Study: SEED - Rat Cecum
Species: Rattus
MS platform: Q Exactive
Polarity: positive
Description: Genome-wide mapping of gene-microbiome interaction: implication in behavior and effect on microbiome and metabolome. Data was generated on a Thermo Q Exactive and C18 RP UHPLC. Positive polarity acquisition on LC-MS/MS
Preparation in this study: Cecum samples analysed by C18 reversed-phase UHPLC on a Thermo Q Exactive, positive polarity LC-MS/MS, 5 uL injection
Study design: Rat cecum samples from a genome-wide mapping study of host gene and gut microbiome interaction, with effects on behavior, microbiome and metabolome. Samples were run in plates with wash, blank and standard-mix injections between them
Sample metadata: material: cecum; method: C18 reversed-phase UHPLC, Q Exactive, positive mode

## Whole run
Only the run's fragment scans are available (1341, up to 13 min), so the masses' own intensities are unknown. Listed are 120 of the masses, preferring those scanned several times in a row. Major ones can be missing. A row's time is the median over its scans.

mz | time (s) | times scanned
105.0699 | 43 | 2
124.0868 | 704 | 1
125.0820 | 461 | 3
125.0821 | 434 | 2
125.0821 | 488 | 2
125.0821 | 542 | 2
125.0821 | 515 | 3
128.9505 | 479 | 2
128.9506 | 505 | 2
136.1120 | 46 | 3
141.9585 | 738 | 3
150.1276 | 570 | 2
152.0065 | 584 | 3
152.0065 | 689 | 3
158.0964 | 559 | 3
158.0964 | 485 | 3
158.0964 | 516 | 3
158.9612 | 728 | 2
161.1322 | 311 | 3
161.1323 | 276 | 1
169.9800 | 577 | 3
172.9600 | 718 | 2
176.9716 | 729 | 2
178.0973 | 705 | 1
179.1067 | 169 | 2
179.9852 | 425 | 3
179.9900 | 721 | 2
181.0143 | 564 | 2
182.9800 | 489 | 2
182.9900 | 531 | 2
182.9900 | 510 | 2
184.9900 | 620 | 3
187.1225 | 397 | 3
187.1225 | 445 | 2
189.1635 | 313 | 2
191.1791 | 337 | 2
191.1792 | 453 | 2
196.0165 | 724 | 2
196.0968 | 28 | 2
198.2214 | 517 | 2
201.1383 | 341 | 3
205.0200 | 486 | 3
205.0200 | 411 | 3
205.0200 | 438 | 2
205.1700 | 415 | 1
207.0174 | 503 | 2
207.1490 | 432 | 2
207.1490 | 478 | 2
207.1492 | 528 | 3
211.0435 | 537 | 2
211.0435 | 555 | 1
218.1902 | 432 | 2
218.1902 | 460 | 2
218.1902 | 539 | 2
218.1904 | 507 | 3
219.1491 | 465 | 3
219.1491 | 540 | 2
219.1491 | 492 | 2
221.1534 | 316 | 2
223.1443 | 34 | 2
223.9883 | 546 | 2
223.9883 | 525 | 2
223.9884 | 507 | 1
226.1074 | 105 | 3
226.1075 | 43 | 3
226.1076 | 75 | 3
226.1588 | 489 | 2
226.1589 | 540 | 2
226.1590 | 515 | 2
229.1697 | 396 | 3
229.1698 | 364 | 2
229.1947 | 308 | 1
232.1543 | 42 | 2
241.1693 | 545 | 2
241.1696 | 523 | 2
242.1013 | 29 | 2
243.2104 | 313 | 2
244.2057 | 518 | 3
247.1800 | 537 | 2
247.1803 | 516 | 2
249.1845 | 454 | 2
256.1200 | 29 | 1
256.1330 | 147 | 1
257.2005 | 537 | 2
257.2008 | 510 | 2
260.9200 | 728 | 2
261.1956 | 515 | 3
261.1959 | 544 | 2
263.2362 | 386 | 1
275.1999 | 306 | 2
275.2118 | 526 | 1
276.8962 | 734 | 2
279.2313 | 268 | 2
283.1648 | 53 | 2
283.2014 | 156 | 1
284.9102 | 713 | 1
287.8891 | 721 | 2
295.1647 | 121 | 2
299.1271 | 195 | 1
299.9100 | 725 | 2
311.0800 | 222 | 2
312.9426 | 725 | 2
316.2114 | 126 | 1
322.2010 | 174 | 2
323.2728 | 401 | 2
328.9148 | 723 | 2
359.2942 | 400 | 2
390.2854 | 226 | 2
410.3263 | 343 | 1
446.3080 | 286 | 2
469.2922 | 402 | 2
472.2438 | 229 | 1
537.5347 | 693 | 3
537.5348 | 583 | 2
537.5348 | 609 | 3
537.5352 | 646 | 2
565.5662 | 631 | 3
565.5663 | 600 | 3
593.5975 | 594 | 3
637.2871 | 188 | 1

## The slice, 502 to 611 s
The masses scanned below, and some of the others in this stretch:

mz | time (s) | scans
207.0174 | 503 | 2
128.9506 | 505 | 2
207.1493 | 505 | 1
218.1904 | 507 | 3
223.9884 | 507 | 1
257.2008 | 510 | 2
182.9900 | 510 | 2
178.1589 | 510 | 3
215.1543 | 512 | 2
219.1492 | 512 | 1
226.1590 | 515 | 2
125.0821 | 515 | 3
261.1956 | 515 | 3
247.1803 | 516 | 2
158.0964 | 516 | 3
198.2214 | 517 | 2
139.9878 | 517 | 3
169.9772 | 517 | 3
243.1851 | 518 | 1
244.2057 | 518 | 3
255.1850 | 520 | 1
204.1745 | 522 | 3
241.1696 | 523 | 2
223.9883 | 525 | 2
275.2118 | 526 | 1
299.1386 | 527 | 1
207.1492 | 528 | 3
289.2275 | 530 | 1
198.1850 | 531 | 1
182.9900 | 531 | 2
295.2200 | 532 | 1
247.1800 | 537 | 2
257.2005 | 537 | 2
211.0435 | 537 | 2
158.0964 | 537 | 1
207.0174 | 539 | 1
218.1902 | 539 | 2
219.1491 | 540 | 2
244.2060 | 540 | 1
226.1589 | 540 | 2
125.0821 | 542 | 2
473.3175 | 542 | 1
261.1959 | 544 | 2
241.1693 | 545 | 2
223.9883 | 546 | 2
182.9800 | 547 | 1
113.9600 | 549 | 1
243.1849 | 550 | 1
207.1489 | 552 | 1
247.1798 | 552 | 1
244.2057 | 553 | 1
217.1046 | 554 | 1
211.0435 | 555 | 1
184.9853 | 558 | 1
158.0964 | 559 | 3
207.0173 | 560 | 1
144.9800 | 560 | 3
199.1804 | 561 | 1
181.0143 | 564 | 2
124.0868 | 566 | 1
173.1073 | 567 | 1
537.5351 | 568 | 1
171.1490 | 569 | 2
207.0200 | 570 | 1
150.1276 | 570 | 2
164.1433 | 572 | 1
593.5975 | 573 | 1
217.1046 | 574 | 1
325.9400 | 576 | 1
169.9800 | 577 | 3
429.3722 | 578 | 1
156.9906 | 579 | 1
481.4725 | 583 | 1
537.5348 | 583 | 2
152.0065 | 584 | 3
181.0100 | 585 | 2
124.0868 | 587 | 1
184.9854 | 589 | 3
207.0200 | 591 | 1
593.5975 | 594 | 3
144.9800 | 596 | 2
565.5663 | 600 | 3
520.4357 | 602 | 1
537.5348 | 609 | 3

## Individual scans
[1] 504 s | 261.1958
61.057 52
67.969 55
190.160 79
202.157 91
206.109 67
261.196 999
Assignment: Composition C16H25N2O+; not identified further. This scan alone may not settle the call.

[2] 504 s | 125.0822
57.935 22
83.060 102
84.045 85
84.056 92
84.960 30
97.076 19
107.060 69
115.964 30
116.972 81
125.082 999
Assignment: Best ion formula, uncertain: C5H9N4+.

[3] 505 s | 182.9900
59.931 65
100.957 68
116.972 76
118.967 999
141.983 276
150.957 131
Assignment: Likely inorganic or metal-containing ion. Confidence 0.80.

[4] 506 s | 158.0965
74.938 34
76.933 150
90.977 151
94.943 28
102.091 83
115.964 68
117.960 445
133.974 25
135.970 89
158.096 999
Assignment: Likely inorganic or metal-containing ion. Confidence 0.80.

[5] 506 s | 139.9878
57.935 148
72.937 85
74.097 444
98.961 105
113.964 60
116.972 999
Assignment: Likely inorganic or metal-containing ion. This scan alone may not settle the call. Confidence 0.78.

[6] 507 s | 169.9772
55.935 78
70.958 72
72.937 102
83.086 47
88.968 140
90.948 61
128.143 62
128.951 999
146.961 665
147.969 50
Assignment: Likely inorganic or metal-containing ion. Confidence 0.80.

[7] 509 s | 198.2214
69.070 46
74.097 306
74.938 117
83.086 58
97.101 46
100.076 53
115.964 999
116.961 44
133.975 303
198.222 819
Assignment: C13H28N+; most likely C13H27N as [M+H]+. No structure assigned.

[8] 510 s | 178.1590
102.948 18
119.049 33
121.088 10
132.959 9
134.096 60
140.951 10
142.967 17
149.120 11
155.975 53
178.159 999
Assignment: Best ion formula, uncertain: C12H20N+.

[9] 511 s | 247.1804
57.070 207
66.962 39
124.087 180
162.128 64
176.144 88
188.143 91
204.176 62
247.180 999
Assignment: Best ion formula, uncertain: C15H23N2O+. This scan alone may not settle the call. Confidence 0.86.
Annotated peaks:
247.180: C15H23N2O+ precursor
188.143: C13H18N+
176.144: C12H18N+
162.128: C11H16N+
57.070: C4H9+

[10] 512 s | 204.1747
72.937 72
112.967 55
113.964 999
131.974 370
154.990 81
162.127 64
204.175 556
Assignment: Composition C14H22N+; not identified further. This ion alone may not settle the call. Much of the strong signal is not assigned to this ion.

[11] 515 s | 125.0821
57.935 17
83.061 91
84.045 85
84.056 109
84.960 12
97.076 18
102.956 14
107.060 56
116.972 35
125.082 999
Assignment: Best ion formula, uncertain: C5H9N4+.

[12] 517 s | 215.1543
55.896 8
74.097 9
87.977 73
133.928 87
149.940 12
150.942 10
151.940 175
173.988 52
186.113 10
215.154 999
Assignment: Likely inorganic or metal-containing ion. Confidence 0.80.

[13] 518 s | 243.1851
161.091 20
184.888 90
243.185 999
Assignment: Best ion formula, uncertain: C16H23N2+. This ion alone may not settle the call.

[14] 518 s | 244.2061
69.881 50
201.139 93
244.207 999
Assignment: Best ion formula, uncertain: C17H26N+. This scan alone may not settle the call.

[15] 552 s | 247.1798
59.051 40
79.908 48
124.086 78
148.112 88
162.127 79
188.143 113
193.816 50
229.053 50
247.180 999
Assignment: Composition C15H23N2O+; not identified further. This scan alone may not settle the call. Confidence 0.96.
Annotated peaks:
247.180: C15H23N2O+ precursor
188.143: C13H18N+
162.127: C11H16N+
148.112: C10H14N+

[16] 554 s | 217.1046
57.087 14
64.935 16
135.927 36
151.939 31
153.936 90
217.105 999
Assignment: Likely inorganic or metal-containing ion. This scan alone may not settle the call. Confidence 0.78.

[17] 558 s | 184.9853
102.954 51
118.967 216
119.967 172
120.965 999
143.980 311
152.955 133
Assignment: Likely inorganic or metal-containing ion. Confidence 0.80.

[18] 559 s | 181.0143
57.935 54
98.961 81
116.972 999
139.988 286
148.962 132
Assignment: Likely inorganic or metal-containing ion. Confidence 0.80.

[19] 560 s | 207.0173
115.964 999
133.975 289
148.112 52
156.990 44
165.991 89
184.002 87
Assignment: Likely inorganic or metal-containing ion. Confidence 0.80.

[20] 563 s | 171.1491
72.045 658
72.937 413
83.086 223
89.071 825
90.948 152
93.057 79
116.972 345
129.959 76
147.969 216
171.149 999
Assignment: [M+H]+ of C9H18N2O; best candidate, uncertain: 3-Cyclohexyl-1,1-dimethylurea, CN(C)C(=O)NC1CCCCC1. Confidence 0.58.
Annotated peaks:
171.149: C9H19N2O+ precursor
89.071: C3H9N2O+
83.086: C6H11+
72.045: C3H6NO+
Structure candidates for C9H18N2O [M+H]+, most likely first:
3-Cyclohexyl-1,1-dimethylurea, CN(C)C(=O)NC1CCCCC1, p=0.58
none of these, p=0.42

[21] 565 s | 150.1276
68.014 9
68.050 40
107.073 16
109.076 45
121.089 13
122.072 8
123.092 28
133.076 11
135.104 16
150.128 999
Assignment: Composition C10H16N+; not identified further.

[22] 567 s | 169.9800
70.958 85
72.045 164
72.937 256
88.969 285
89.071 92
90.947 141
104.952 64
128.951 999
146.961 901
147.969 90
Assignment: Likely inorganic or metal-containing ion. Confidence 0.80.

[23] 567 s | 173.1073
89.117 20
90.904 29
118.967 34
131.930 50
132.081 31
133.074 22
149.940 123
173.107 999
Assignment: Likely inorganic or metal-containing ion. Confidence 0.80.

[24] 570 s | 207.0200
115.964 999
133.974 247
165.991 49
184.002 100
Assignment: Likely inorganic or metal-containing ion. This scan alone may not settle the call. Confidence 0.78.

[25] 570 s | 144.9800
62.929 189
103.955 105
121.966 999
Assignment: Likely inorganic or metal-containing ion. This scan alone may not settle the call. Confidence 0.78.

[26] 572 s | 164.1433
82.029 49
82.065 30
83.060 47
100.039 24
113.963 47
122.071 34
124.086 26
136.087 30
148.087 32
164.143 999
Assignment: Best ion formula, uncertain: C11H18N+. This scan alone may not settle the call.

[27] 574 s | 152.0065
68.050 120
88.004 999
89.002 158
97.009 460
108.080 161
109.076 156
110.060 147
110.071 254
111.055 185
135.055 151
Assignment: No confident formula. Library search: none.

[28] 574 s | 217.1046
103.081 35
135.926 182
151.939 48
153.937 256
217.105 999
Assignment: Likely inorganic or metal-containing ion. This scan alone may not settle the call. Confidence 0.78.

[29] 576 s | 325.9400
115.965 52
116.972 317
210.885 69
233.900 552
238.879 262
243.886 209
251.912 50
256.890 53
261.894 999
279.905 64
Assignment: Likely inorganic or metal-containing ion. Confidence 0.80.

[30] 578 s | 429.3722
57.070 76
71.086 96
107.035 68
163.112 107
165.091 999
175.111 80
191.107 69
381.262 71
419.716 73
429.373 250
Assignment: Best ion formula, uncertain: C29H49O2+. Confidence 0.86.
Annotated peaks:
429.373: C29H49O2+ precursor
191.107: C12H15O2+
175.111: C12H15O+
165.091: C10H13O2+
163.112: C11H15O+
71.086: C5H11+
57.070: C4H9+

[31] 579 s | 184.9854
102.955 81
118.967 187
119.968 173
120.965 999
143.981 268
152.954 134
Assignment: Likely inorganic or metal-containing ion. Confidence 0.80.

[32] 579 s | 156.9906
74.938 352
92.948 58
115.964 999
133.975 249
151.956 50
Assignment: Likely inorganic or metal-containing ion. Confidence 0.80.

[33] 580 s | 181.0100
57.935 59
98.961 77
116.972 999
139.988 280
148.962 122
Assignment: Likely inorganic or metal-containing ion. Confidence 0.80.

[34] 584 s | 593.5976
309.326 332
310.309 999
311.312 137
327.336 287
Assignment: [M+H]+ of C38H76N2O2; probably CCCCCCCCCCCCCCCCCC(=O)NCCNC(=O)CCCCCCCCCCCCCCCCC or a near isomer. Confidence 0.75. Likely class: Fatty Acyls.
Annotated peaks:
327.336: C20H43N2O+
310.309: C20H40NO+
309.326: C20H41N2+

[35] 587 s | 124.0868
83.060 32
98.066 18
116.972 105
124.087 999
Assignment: Best ion formula, uncertain: C6H10N3+.

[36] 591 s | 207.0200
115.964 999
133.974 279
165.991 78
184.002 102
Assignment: Likely inorganic or metal-containing ion. This scan alone may not settle the call. Confidence 0.78.

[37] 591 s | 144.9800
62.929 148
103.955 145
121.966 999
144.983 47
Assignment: Likely inorganic or metal-containing ion. This scan alone may not settle the call. Confidence 0.78.

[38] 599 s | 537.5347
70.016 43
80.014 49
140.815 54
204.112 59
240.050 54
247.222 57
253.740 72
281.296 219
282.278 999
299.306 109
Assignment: C34H69N2O2+; most likely C34H68N2O2 as [M+H]+. No structure assigned. This scan alone may not settle the call. Confidence 0.72.
Annotated peaks:
299.306: C18H39N2O+
282.278: C18H36NO+
Structure candidates for C34H68N2O2 [M+H]+, most likely first:
N-[2-(hexadecanoylamino)ethyl]hexadecanamide, CCCCCCCCCCCCCCCC(=O)NCCNC(=O)CCCCCCCCCCCCCCC, p=0.36
2-hexyl-N-[2-(2-hexyldecanoylamino)ethyl]decanamide, CCCCCCCCC(CCCCCC)C(=O)NCCNC(=O)C(CCCCCC)CCCCCCCC, p=0.12
2-pentyl-N-[2-(2-pentylundecanoylamino)ethyl]undecanamide, CCCCCCCCCC(CCCCC)C(=O)NCCNC(=O)C(CCCCC)CCCCCCCCC, p=0.03
none of these, p=0.49

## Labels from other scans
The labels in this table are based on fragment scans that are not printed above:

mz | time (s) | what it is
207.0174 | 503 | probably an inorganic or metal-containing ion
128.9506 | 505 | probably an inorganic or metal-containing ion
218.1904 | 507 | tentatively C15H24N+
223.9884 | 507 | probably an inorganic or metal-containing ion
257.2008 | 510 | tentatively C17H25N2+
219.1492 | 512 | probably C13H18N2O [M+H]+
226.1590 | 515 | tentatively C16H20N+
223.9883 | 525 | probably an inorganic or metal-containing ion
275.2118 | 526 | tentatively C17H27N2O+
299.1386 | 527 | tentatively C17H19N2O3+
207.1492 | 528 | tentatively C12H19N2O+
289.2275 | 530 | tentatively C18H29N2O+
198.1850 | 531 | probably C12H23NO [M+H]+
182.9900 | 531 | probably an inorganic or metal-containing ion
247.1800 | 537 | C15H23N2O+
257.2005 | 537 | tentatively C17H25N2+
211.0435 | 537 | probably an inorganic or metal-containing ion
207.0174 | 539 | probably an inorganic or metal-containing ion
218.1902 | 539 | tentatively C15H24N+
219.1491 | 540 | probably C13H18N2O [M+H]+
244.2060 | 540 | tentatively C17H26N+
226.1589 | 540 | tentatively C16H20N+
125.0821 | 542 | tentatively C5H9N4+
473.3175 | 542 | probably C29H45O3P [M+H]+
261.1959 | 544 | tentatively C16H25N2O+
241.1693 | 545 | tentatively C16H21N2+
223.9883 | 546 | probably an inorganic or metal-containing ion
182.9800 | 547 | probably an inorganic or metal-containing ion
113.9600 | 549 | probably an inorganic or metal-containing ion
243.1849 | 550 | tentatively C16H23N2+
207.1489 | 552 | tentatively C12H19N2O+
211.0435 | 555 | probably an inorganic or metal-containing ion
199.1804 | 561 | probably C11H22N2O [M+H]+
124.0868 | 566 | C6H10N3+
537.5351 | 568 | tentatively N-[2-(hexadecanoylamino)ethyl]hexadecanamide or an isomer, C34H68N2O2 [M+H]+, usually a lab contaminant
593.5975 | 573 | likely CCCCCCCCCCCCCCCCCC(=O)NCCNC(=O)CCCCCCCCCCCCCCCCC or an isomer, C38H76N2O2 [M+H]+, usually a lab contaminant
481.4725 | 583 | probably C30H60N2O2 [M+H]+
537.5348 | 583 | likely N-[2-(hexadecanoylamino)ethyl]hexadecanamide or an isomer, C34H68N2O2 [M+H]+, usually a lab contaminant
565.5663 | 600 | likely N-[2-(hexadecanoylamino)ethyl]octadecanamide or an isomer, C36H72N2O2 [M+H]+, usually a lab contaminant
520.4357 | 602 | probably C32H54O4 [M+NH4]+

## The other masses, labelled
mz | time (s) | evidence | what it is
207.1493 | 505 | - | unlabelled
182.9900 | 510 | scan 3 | probably an inorganic or metal-containing ion
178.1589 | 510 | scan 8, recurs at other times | tentatively C12H20N+ (perhaps background, or a peak's tail)
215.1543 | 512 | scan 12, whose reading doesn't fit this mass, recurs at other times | unlabelled (perhaps background, or a peak's tail)
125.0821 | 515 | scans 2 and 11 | tentatively C5H9N4+
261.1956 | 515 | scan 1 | probably C16H25N2O+
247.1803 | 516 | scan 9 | tentatively C15H23N2O+
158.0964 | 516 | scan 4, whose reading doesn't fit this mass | unlabelled
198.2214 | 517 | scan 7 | probably C13H27N [M+H]+
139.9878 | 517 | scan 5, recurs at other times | probably an inorganic or metal-containing ion (perhaps background, or a peak's tail)
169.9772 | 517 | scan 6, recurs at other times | probably an inorganic or metal-containing ion (perhaps background, or a peak's tail)
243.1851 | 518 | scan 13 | tentatively C16H23N2+
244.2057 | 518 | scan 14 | tentatively C17H26N+
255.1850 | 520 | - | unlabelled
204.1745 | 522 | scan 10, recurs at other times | probably C14H22N+ (the spectrum may be mixed) (perhaps background, or a peak's tail)
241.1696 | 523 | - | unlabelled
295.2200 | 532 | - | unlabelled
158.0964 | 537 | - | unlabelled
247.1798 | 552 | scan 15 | probably C15H23N2O+
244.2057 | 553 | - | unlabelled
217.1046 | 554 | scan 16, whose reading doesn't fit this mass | unlabelled
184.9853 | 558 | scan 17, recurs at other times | probably an inorganic or metal-containing ion (perhaps background, or a peak's tail)
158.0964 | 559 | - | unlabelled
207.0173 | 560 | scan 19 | probably an inorganic or metal-containing ion
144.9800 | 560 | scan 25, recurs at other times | probably an inorganic or metal-containing ion (perhaps background, or a peak's tail)
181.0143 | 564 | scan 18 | probably an inorganic or metal-containing ion
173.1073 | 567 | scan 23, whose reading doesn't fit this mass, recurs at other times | unlabelled (perhaps background, or a peak's tail)
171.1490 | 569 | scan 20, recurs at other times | tentatively 3-Cyclohexyl-1,1-dimethylurea, C9H18N2O [M+H]+ (perhaps background, or a peak's tail)
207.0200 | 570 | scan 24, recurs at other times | probably an inorganic or metal-containing ion (perhaps background, or a peak's tail)
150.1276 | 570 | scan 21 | probably C10H16N+
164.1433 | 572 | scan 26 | tentatively C11H18N+
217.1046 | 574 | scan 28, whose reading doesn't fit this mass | unlabelled
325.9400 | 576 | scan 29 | probably an inorganic or metal-containing ion
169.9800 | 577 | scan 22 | probably an inorganic or metal-containing ion
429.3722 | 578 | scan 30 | tentatively C29H49O2+
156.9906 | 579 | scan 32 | probably an inorganic or metal-containing ion
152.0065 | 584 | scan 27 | unlabelled
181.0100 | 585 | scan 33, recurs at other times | probably an inorganic or metal-containing ion (perhaps background, or a peak's tail)
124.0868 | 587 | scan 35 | tentatively C6H10N3+
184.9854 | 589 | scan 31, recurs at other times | probably an inorganic or metal-containing ion (perhaps background, or a peak's tail)
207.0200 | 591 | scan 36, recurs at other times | probably an inorganic or metal-containing ion (perhaps background, or a peak's tail)
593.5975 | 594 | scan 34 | likely CCCCCCCCCCCCCCCCCC(=O)NCCNC(=O)CCCCCCCCCCCCCCCCC or an isomer, C38H76N2O2 [M+H]+, usually a lab contaminant
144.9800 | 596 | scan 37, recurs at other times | probably an inorganic or metal-containing ion (perhaps background, or a peak's tail)
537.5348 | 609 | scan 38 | probably C34H68N2O2 [M+H]+